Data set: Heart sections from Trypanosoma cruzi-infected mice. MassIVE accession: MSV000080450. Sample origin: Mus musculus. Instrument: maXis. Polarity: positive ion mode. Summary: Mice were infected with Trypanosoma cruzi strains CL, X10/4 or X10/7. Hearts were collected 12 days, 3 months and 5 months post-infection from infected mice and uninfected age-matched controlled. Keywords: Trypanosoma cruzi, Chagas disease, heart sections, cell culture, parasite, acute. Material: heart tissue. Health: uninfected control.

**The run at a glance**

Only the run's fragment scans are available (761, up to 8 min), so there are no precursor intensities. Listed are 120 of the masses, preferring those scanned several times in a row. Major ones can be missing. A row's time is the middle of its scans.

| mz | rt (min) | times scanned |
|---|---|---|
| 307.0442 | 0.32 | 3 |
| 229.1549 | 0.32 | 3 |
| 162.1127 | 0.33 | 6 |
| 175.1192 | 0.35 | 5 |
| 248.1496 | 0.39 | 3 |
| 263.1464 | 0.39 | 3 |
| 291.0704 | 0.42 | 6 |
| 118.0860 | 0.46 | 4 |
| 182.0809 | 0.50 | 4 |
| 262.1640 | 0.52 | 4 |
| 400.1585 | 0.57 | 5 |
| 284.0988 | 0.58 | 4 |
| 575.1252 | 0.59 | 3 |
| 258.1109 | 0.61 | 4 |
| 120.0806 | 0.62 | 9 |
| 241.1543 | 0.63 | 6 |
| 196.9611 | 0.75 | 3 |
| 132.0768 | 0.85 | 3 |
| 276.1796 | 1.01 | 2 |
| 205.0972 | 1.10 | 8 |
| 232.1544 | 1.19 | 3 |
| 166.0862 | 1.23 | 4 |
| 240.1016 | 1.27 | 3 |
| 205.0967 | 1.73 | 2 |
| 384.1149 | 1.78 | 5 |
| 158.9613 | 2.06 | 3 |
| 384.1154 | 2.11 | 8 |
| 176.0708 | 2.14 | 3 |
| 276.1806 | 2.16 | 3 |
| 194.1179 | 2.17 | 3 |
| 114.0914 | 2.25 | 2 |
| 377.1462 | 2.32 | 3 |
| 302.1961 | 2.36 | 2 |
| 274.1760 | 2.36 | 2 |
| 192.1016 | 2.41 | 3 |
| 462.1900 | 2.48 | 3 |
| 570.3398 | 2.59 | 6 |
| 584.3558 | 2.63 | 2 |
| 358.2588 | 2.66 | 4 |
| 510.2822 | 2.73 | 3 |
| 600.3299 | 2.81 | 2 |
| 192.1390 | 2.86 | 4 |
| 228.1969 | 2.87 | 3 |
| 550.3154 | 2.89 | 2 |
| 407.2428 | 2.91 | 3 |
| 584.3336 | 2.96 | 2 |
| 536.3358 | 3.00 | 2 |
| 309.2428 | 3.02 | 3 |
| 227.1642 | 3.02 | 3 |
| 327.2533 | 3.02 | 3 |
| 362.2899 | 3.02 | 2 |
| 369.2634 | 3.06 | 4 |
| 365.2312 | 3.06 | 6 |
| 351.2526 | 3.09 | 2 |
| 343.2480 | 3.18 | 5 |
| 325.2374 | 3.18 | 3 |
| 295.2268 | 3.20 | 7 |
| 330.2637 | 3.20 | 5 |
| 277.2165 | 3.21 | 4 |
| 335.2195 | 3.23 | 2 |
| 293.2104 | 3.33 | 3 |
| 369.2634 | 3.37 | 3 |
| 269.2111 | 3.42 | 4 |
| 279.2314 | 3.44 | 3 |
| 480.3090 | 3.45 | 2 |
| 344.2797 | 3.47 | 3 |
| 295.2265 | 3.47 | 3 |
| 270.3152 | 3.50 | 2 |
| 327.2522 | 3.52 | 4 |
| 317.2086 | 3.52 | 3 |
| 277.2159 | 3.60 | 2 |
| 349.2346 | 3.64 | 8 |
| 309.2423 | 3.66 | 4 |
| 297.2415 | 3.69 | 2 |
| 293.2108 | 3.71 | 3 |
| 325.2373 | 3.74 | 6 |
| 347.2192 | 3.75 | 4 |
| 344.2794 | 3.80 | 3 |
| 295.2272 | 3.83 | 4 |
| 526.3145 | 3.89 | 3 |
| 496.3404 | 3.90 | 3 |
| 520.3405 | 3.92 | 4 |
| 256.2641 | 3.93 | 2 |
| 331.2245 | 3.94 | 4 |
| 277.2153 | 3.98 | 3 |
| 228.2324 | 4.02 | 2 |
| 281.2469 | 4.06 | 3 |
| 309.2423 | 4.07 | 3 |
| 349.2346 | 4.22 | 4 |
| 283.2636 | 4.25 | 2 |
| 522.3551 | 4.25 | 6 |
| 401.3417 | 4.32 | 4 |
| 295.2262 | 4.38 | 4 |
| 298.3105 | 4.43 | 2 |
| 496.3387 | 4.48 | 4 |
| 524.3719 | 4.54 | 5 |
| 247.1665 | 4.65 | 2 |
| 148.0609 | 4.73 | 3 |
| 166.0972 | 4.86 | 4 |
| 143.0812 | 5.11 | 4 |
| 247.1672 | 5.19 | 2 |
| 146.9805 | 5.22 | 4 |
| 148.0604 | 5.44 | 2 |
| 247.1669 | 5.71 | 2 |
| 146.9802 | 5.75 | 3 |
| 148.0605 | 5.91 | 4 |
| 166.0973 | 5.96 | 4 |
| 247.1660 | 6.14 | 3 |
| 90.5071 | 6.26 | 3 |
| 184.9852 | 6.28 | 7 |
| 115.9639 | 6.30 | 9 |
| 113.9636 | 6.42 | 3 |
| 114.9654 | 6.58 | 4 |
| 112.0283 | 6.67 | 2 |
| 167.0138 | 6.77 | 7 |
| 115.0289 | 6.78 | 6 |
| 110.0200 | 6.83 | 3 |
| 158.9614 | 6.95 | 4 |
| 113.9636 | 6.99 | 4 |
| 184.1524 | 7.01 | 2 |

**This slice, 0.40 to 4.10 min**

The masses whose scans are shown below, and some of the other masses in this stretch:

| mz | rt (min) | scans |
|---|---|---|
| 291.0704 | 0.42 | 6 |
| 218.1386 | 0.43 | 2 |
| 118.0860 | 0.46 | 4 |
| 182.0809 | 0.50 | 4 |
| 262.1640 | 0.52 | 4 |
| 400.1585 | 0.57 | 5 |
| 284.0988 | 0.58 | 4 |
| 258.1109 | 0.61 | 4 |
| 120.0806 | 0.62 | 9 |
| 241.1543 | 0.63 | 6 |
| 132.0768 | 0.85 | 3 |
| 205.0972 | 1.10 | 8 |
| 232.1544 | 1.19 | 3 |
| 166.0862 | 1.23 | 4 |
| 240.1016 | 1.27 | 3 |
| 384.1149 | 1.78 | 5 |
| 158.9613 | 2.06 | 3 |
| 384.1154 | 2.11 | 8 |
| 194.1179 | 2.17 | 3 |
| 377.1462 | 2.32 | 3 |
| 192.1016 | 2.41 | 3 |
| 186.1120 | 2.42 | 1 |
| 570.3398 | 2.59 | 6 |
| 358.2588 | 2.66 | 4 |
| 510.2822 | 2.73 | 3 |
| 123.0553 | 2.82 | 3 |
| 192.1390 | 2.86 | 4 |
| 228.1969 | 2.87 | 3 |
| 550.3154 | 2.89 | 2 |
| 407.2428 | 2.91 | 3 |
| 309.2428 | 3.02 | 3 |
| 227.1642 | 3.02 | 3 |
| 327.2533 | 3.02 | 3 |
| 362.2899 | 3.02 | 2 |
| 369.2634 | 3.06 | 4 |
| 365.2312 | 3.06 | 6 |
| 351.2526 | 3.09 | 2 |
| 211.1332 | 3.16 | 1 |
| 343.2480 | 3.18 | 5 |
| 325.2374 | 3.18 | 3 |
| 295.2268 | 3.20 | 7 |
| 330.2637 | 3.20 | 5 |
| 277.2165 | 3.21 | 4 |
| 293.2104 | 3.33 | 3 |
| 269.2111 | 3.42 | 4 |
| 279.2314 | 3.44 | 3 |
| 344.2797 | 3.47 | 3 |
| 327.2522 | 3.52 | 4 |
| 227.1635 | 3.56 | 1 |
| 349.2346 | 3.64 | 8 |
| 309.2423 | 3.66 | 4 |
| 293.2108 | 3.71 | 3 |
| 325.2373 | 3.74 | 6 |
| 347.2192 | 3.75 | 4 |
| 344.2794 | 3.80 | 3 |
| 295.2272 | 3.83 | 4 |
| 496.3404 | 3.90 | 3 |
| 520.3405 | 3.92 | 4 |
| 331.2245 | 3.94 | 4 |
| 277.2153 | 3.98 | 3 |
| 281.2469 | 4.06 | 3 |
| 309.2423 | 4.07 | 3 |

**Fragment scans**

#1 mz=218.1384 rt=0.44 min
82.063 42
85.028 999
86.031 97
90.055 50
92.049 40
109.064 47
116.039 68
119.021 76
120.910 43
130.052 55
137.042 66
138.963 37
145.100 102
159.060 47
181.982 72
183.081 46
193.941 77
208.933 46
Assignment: Ion formula C10H20NO4+; adduct and structure open. Confidence 1.00.
Fragment ions:
- 85.028 C4H5O2+
- 90.055 C3H8NO2+
- 92.049 C6H6N+
- 109.064 C7H9O+

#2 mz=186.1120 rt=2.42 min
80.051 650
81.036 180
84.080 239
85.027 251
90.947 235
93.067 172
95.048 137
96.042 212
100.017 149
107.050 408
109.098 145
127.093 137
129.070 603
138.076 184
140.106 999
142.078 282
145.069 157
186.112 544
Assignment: C9H16NO3+; most likely C9H15NO3 as [M+H]+. No structure assigned. Confidence 0.89.
Fragment ions:
- 80.051 C5H6N+
- 84.080 C5H10N+
- 85.027 C4H5O2+
- 95.048 C6H7O+
- 107.050 C7H7O+
- 140.106 C8H14NO+
- 186.112 C9H16NO3+ (precursor)

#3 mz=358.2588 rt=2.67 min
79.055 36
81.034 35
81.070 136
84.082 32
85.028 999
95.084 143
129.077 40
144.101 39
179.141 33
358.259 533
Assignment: Fragments are those of a acylcarnitine. Mass fits CAR 12:1;O, C19H35NO5, as [M+H]+. The places of the oxygens and of any double bond are not determined.
Fragment ions:
- 81.070 C6H9+
- 85.028 C4H5O2+
- 95.084 C7H11+
- 358.259 C19H36NO5+ (precursor)

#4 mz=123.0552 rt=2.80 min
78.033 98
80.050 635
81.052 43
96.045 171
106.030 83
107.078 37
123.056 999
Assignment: [M+H]+ of C6H6N2O: Nicotinamide, NC(=O)c1cccnc1. Confidence 0.90. Likely class: Pyridines and derivatives.
Fragment ions:
- 78.033 C5H4N+
- 80.050 C5H6N+
- 96.045 C5H6NO+
- 123.056 C6H7N2O+ (precursor)
Ranked candidates for C6H6N2O [M+H]+:
- Nicotinamide, NC(=O)c1cccnc1 (0.90)
- other (0.10)

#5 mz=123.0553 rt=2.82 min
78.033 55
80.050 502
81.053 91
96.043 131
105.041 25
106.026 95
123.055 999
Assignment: [M+H]+ of C6H6N2O: Nicotinamide, NC(=O)c1cccnc1. Confidence 0.90. Likely class: Pyridines and derivatives.
Fragment ions:
- 78.033 C5H4N+
- 80.050 C5H6N+
- 96.043 C5H6NO+
- 123.055 C6H7N2O+ (precursor)
Ranked candidates for C6H6N2O [M+H]+:
- Nicotinamide, NC(=O)c1cccnc1 (0.90)
- other (0.10)

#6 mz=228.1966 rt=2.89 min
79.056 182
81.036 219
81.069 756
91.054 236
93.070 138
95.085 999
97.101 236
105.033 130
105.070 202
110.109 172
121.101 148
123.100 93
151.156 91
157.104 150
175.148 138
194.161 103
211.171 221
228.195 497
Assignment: Ion formula C13H26NO2+; adduct and structure open. Confidence 0.98.
Fragment ions:
- 81.069 C6H9+
- 91.054 C7H7+
- 93.070 C7H9+
- 95.085 C7H11+
- 97.101 C7H13+
- 105.070 C8H9+
- 121.101 C9H13+
- 175.148 C13H19+
- 228.195 C13H26NO2+ (precursor)

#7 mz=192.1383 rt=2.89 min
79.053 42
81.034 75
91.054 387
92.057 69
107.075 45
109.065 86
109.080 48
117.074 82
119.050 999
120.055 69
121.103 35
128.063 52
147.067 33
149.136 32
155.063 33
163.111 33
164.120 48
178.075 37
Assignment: Ion formula C12H18NO+; adduct and structure open. Confidence 1.00. Likely class: Benzene and substituted derivatives.
Fragment ions:
- 81.034 C5H5O+
- 91.054 C7H7+
- 109.065 C7H9O+
- 119.050 C8H7O+

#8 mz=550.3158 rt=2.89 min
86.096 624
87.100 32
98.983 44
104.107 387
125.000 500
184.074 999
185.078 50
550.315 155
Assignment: Ion formula C26H49NO9P+; adduct and structure open. Confidence 0.93. Likely class: Glycerophospholipids.
Fragment ions:
- 86.096 C5H12N+
- 98.983 H4O4P+
- 104.107 C5H14NO+
- 125.000 C2H6O4P+
- 184.074 C5H15NO4P+
- 550.315 C26H49NO9P+ (precursor)

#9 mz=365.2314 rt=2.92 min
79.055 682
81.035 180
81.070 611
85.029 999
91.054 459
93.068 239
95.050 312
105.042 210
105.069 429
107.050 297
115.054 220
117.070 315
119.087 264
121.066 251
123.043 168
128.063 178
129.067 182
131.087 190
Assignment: Best ion formula, uncertain: C21H33O5+. Confidence 0.88.
Fragment ions:
- 79.055 C6H7+
- 81.035 C5H5O+
- 81.070 C6H9+
- 85.029 C4H5O2+
- 91.054 C7H7+
- 95.050 C6H7O+
- 105.069 C8H9+
- 107.050 C7H7O+
- 115.054 C9H7+
- 117.070 C9H9+
- 131.087 C10H11+

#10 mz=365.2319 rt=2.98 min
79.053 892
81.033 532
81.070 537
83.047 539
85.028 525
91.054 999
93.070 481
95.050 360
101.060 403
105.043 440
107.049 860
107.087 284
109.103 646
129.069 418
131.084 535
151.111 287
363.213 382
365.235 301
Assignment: Ion formula C21H33O5+; adduct and structure open. Confidence 0.97.
Fragment ions:
- 81.033 C5H5O+
- 81.070 C6H9+
- 85.028 C4H5O2+
- 91.054 C7H7+
- 93.070 C7H9+
- 95.050 C6H7O+
- 101.060 C5H9O2+
- 107.049 C7H7O+
- 107.087 C8H11+
- 129.069 C10H9+
- 131.084 C10H11+
- 151.111 C10H15O+
- 365.235 C21H33O5+ (precursor)

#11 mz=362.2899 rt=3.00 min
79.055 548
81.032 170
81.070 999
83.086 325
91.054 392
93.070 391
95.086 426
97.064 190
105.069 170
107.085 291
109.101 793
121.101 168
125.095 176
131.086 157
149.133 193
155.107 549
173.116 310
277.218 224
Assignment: Probably FA 18:1;O3 methyl ester, C19H36O5, as [M+NH4]+. Confidence 0.78.
Fragment ions:
- 79.055 C6H7+
- 81.070 C6H9+
- 83.086 C6H11+
- 91.054 C7H7+
- 93.070 C7H9+
- 95.086 C7H11+
- 97.064 C6H9O+
- 105.069 C8H9+
- 107.085 C8H11+
- 109.101 C8H13+
- 121.101 C9H13+
- 131.086 C10H11+
- 149.133 C11H17+
- 155.107 C9H15O2+
- 173.116 C9H17O3+
- 277.218 C18H29O2+

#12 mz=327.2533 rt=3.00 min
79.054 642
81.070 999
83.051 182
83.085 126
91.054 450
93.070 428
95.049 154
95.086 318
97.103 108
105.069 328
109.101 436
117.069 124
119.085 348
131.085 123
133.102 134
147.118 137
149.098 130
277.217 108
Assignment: Comes out with scan 11, and the two masses fit one molecule, C19H36O5, as [M+NH4]+ there and [M+H-H2O]+ here. So this ion is probably C19H35O4+.
Fragment ions:
- 79.054 C6H7+
- 81.070 C6H9+
- 83.085 C6H11+
- 91.054 C7H7+
- 93.070 C7H9+
- 95.049 C6H7O+
- 95.086 C7H11+
- 105.069 C8H9+
- 109.101 C8H13+
- 117.069 C9H9+
- 119.085 C9H11+
- 131.085 C10H11+
- 133.102 C10H13+
- 277.217 C18H29O2+

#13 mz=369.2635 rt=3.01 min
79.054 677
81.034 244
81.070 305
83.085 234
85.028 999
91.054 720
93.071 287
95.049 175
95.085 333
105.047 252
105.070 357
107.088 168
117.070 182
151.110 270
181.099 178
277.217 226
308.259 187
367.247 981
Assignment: C21H37O5+; most likely C21H36O5 as [M+H]+. No structure assigned. Confidence 0.78. Likely class: Fatty Acyls.
Fragment ions:
- 79.054 C6H7+
- 81.034 C5H5O+
- 81.070 C6H9+
- 83.085 C6H11+
- 85.028 C4H5O2+
- 91.054 C7H7+
- 93.071 C7H9+
- 95.049 C6H7O+
- 95.085 C7H11+
- 105.070 C8H9+
- 117.070 C9H9+
- 151.110 C10H15O+
- 277.217 C18H29O2+

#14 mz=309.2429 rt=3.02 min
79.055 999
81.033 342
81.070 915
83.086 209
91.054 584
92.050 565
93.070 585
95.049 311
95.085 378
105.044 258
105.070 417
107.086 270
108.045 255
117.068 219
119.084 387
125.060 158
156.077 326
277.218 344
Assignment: Comes out with scan 11, and together they fit one molecule, C19H36O5, as [M+NH4]+ there and [M+H-2H2O]+ here. That would make the ion C19H33O3+.
Fragment ions:
- 79.055 C6H7+
- 81.033 C5H5O+
- 81.070 C6H9+
- 83.086 C6H11+
- 91.054 C7H7+
- 93.070 C7H9+
- 95.049 C6H7O+
- 95.085 C7H11+
- 105.070 C8H9+
- 107.086 C8H11+
- 119.084 C9H11+
- 125.060 C7H9O2+
- 277.218 C18H29O2+

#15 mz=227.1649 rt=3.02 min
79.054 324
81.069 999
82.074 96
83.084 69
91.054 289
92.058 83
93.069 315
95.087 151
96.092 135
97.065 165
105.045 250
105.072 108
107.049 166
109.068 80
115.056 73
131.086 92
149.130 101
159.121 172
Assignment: Ion formula C13H23O3+; adduct and structure open. Confidence 1.00.
Fragment ions:
- 79.054 C6H7+
- 81.069 C6H9+
- 91.054 C7H7+
- 93.069 C7H9+
- 95.087 C7H11+
- 97.065 C6H9O+
- 107.049 C7H7O+
- 131.086 C10H11+

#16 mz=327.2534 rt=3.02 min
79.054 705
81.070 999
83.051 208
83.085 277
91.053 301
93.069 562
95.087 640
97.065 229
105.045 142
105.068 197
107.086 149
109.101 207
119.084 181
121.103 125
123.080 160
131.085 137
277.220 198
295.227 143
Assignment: Comes out with scan 11, and together they fit one molecule, C19H36O5, as [M+NH4]+ there and [M+H-H2O]+ here. The ion is then C19H35O4+.
Fragment ions:
- 79.054 C6H7+
- 81.070 C6H9+
- 83.085 C6H11+
- 91.053 C7H7+
- 93.069 C7H9+
- 95.087 C7H11+
- 97.065 C6H9O+
- 107.086 C8H11+
- 109.101 C8H13+
- 119.084 C9H11+
- 123.080 C8H11O+
- 131.085 C10H11+
- 295.227 C18H31O3+

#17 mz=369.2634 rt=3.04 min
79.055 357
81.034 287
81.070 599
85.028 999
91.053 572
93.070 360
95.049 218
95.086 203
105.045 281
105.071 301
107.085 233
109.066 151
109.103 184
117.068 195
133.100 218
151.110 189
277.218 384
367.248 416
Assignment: C21H37O5+; most likely C21H36O5 as [M+H]+. No structure assigned. Confidence 0.79. Likely class: Fatty Acyls.
Fragment ions:
- 79.055 C6H7+
- 81.034 C5H5O+
- 81.070 C6H9+
- 85.028 C4H5O2+
- 91.053 C7H7+
- 93.070 C7H9+
- 95.049 C6H7O+
- 95.086 C7H11+
- 105.071 C8H9+
- 107.085 C8H11+
- 109.066 C7H9O+
- 133.100 C10H13+
- 277.218 C18H29O2+

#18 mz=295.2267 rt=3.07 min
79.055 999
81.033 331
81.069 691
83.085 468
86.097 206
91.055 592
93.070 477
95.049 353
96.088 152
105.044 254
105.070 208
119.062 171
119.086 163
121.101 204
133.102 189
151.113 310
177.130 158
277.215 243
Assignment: The ion is best explained as C18H31O3+.
Fragment ions:
- 79.055 C6H7+
- 81.033 C5H5O+
- 81.069 C6H9+
- 83.085 C6H11+
- 91.055 C7H7+
- 93.070 C7H9+
- 95.049 C6H7O+
- 105.070 C8H9+
- 119.086 C9H11+
- 121.101 C9H13+
- 133.102 C10H13+
- 277.215 C18H29O2+

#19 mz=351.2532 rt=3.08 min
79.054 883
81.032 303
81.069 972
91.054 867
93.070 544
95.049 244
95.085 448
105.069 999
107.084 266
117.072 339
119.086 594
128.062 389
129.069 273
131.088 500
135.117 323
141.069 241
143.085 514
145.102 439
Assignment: Comes out with scan 13, and the two masses fit one molecule, C21H36O5, as [M+H]+ there and [M+H-H2O]+ here. That would make the ion C21H35O4+.
Fragment ions:
- 79.054 C6H7+
- 81.069 C6H9+
- 91.054 C7H7+
- 93.070 C7H9+
- 95.049 C6H7O+
- 95.085 C7H11+
- 105.069 C8H9+
- 119.086 C9H11+
- 129.069 C10H9+
- 135.117 C10H15+
- 141.069 C11H9+
- 143.085 C11H11+
- 145.102 C11H13+

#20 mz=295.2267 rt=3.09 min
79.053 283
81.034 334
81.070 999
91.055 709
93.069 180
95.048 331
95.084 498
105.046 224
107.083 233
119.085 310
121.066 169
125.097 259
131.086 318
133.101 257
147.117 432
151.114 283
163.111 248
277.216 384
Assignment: Ion formula C18H31O3+; adduct and structure open. Confidence 1.00.
Fragment ions:
- 79.053 C6H7+
- 81.034 C5H5O+
- 81.070 C6H9+
- 91.055 C7H7+
- 93.069 C7H9+
- 95.048 C6H7O+
- 119.085 C9H11+
- 121.066 C8H9O+
- 125.097 C8H13O+
- 131.086 C10H11+
- 133.101 C10H13+
- 147.117 C11H15+
- 163.111 C11H15O+
- 277.216 C18H29O2+

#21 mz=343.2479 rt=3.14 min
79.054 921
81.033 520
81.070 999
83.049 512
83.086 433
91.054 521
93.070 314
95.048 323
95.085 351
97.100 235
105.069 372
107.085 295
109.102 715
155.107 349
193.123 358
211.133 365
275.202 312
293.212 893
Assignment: C19H35O5+; most likely C19H34O5 as [M+H]+. No structure assigned. Confidence 0.83.
Fragment ions:
- 79.054 C6H7+
- 81.033 C5H5O+
- 81.070 C6H9+
- 83.049 C5H7O+
- 83.086 C6H11+
- 91.054 C7H7+
- 93.070 C7H9+
- 95.048 C6H7O+
- 95.085 C7H11+
- 105.069 C8H9+
- 107.085 C8H11+
- 109.102 C8H13+
- 155.107 C9H15O2+
- 211.133 C12H19O3+
- 275.202 C18H27O2+
- 293.212 C18H29O3+

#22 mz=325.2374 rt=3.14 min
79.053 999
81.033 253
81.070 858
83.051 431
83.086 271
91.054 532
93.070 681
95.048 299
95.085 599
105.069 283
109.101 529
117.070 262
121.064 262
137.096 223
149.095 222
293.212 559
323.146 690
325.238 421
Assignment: Appears at about the same time as scan 21, and the two masses fit one molecule, C19H34O5, as [M+H]+ there and [M+H-H2O]+ here. So this ion is probably C19H33O4+.
Fragment ions:
- 79.053 C6H7+
- 81.033 C5H5O+
- 81.070 C6H9+
- 83.086 C6H11+
- 91.054 C7H7+
- 93.070 C7H9+
- 95.048 C6H7O+
- 95.085 C7H11+
- 105.069 C8H9+
- 109.101 C8H13+
- 117.070 C9H9+
- 121.064 C8H9O+
- 137.096 C9H13O+
- 149.095 C10H13O+
- 293.212 C18H29O3+
- 325.238 C19H33O4+ (precursor)

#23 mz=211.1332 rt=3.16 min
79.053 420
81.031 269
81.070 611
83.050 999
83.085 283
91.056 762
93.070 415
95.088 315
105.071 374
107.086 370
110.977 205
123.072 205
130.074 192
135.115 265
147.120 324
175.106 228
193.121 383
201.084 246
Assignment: Ion formula C12H19O3+; adduct and structure open. Much of the strong signal is not assigned to this ion.

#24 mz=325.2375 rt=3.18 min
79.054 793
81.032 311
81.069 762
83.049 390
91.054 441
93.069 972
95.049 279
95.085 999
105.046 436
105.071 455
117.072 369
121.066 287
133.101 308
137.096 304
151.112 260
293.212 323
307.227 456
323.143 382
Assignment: Comes out with scan 21, and the two masses fit one molecule, C19H34O5, as [M+H]+ there and [M+H-H2O]+ here. The ion is then C19H33O4+.
Fragment ions:
- 79.054 C6H7+
- 81.069 C6H9+
- 83.049 C5H7O+
- 91.054 C7H7+
- 93.069 C7H9+
- 95.049 C6H7O+
- 95.085 C7H11+
- 121.066 C8H9O+
- 133.101 C10H13+
- 137.096 C9H13O+
- 151.112 C10H15O+
- 293.212 C18H29O3+
- 307.227 C19H31O3+

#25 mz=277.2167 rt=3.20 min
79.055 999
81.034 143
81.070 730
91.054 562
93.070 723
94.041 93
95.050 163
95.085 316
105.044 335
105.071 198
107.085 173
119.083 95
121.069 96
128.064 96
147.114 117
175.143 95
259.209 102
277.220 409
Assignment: Ion formula C18H29O2+; adduct and structure open. Confidence 1.00.
Fragment ions:
- 79.055 C6H7+
- 81.034 C5H5O+
- 81.070 C6H9+
- 91.054 C7H7+
- 93.070 C7H9+
- 95.050 C6H7O+
- 95.085 C7H11+
- 105.071 C8H9+
- 107.085 C8H11+

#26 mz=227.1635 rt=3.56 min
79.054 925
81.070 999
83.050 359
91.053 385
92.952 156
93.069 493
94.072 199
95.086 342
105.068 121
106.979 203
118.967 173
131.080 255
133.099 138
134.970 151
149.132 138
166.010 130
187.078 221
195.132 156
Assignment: C13H23O3+; most likely C13H22O3 as [M+H]+. No structure assigned. Confidence 0.78.
Fragment ions:
- 79.054 C6H7+
- 81.070 C6H9+
- 83.050 C5H7O+
- 91.053 C7H7+
- 95.086 C7H11+
- 149.132 C11H17+

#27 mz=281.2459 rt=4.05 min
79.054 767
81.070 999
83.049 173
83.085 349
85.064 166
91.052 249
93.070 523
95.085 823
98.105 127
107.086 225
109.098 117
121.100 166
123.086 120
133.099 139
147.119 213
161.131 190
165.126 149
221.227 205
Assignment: Best ion formula, uncertain: C18H33O2+. Confidence 0.86.
Fragment ions:
- 79.054 C6H7+
- 81.070 C6H9+
- 83.049 C5H7O+
- 83.085 C6H11+
- 85.064 C5H9O+
- 93.070 C7H9+
- 95.085 C7H11+
- 107.086 C8H11+
- 121.100 C9H13+
- 165.126 C11H17O+
- 221.227 C16H29+

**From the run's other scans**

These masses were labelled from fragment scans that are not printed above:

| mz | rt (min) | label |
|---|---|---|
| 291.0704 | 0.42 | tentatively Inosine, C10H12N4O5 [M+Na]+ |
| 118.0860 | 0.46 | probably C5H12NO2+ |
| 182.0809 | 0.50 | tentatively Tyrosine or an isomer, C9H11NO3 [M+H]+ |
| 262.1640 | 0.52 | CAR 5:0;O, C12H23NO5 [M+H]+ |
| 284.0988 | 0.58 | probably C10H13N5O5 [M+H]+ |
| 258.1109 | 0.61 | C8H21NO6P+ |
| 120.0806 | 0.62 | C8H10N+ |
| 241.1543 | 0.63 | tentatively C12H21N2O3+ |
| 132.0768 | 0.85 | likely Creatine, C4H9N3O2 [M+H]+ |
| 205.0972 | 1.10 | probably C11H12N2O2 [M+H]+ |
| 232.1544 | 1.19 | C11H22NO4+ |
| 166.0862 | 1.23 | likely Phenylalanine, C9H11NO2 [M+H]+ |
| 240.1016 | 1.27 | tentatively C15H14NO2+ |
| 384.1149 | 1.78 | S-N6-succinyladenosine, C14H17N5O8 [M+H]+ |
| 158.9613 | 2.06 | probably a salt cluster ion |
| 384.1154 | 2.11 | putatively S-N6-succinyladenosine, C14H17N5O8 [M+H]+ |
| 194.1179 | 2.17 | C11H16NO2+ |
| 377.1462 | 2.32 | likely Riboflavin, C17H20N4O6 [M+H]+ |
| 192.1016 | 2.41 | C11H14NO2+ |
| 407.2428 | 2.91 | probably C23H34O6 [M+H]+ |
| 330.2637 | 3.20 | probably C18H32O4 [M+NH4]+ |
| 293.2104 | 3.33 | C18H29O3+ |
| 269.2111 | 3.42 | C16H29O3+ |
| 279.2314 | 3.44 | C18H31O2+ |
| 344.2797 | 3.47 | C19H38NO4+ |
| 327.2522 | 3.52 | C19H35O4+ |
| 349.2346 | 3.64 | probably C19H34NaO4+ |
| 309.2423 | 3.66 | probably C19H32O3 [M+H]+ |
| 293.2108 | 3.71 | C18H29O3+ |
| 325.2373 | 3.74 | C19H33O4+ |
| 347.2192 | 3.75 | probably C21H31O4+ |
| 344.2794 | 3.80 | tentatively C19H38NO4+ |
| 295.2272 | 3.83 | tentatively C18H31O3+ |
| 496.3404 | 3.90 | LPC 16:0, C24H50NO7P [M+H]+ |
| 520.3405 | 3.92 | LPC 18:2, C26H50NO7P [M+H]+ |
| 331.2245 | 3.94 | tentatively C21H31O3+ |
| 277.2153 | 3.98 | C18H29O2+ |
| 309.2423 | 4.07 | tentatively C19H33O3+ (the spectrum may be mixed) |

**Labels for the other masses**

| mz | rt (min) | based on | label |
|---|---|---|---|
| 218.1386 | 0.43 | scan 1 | C10H20NO4+ |
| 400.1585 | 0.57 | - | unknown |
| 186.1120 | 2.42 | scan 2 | probably C9H15NO3 [M+H]+ |
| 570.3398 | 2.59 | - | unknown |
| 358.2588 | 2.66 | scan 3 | CAR 12:1;O, C19H35NO5 [M+H]+ |
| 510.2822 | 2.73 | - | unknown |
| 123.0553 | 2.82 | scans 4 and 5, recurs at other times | Nicotinamide, C6H6N2O [M+H]+ (perhaps background, or a peak's tail) |
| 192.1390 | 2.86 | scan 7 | C12H18NO+ |
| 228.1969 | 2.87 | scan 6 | C13H26NO2+ |
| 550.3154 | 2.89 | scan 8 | C26H49NO9P+ |
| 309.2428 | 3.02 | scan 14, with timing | probably [M+H-2H2O]+ of the molecule that gives 362.2899 (likely FA 18:1;O3 methyl ester) |
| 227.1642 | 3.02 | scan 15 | C13H23O3+ |
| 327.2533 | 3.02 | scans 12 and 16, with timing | probably [M+H-H2O]+ of the molecule that gives 362.2899 (likely FA 18:1;O3 methyl ester) |
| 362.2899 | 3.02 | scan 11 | likely FA 18:1;O3 methyl ester, C19H36O5 [M+NH4]+ |
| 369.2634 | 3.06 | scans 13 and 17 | probably C21H36O5 [M+H]+ |
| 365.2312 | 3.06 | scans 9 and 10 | tentatively C21H33O5+ |
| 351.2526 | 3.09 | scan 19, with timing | probably [M+H-H2O]+ of the molecule that gives 369.2634 (C21H36O5) |
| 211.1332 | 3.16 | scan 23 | probably C12H19O3+ (the spectrum may be mixed) |
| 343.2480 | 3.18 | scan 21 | probably C19H34O5 [M+H]+ |
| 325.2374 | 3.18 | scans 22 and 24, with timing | probably [M+H-H2O]+ of the molecule that gives 343.2480 (C19H34O5) |
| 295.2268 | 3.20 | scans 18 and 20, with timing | probably [M+H-H2O]+ of the molecule that gives 330.2637 (C18H32O4) |
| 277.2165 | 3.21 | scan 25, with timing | probably [M+H-2H2O]+ of the molecule that gives 330.2637 (C18H32O4) |
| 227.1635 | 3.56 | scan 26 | probably C13H22O3 [M+H]+ |
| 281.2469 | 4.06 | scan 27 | tentatively C18H33O2+ |

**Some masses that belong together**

- At 3.02 min, 3 masses probably come from one molecule, likely FA 18:1;O3 methyl ester (C19H36O5): 362.2899 [M+NH4]+, 327.2533 [M+H-H2O]+ and 309.2428 [M+H-2H2O]+.
- At 3.06 min, 2 masses probably come from one molecule, C21H36O5: 369.2634 [M+H]+ and 351.2526 [M+H-H2O]+.
- At 3.18 min, 2 masses probably come from one molecule, C19H34O5: 343.2480 [M+H]+ and 325.2374 [M+H-H2O]+.
- At 3.20 min, 3 masses probably come from one molecule, C18H32O4: 330.2637 [M+NH4]+, 295.2268 [M+H-H2O]+ and 277.2165 [M+H-2H2O]+.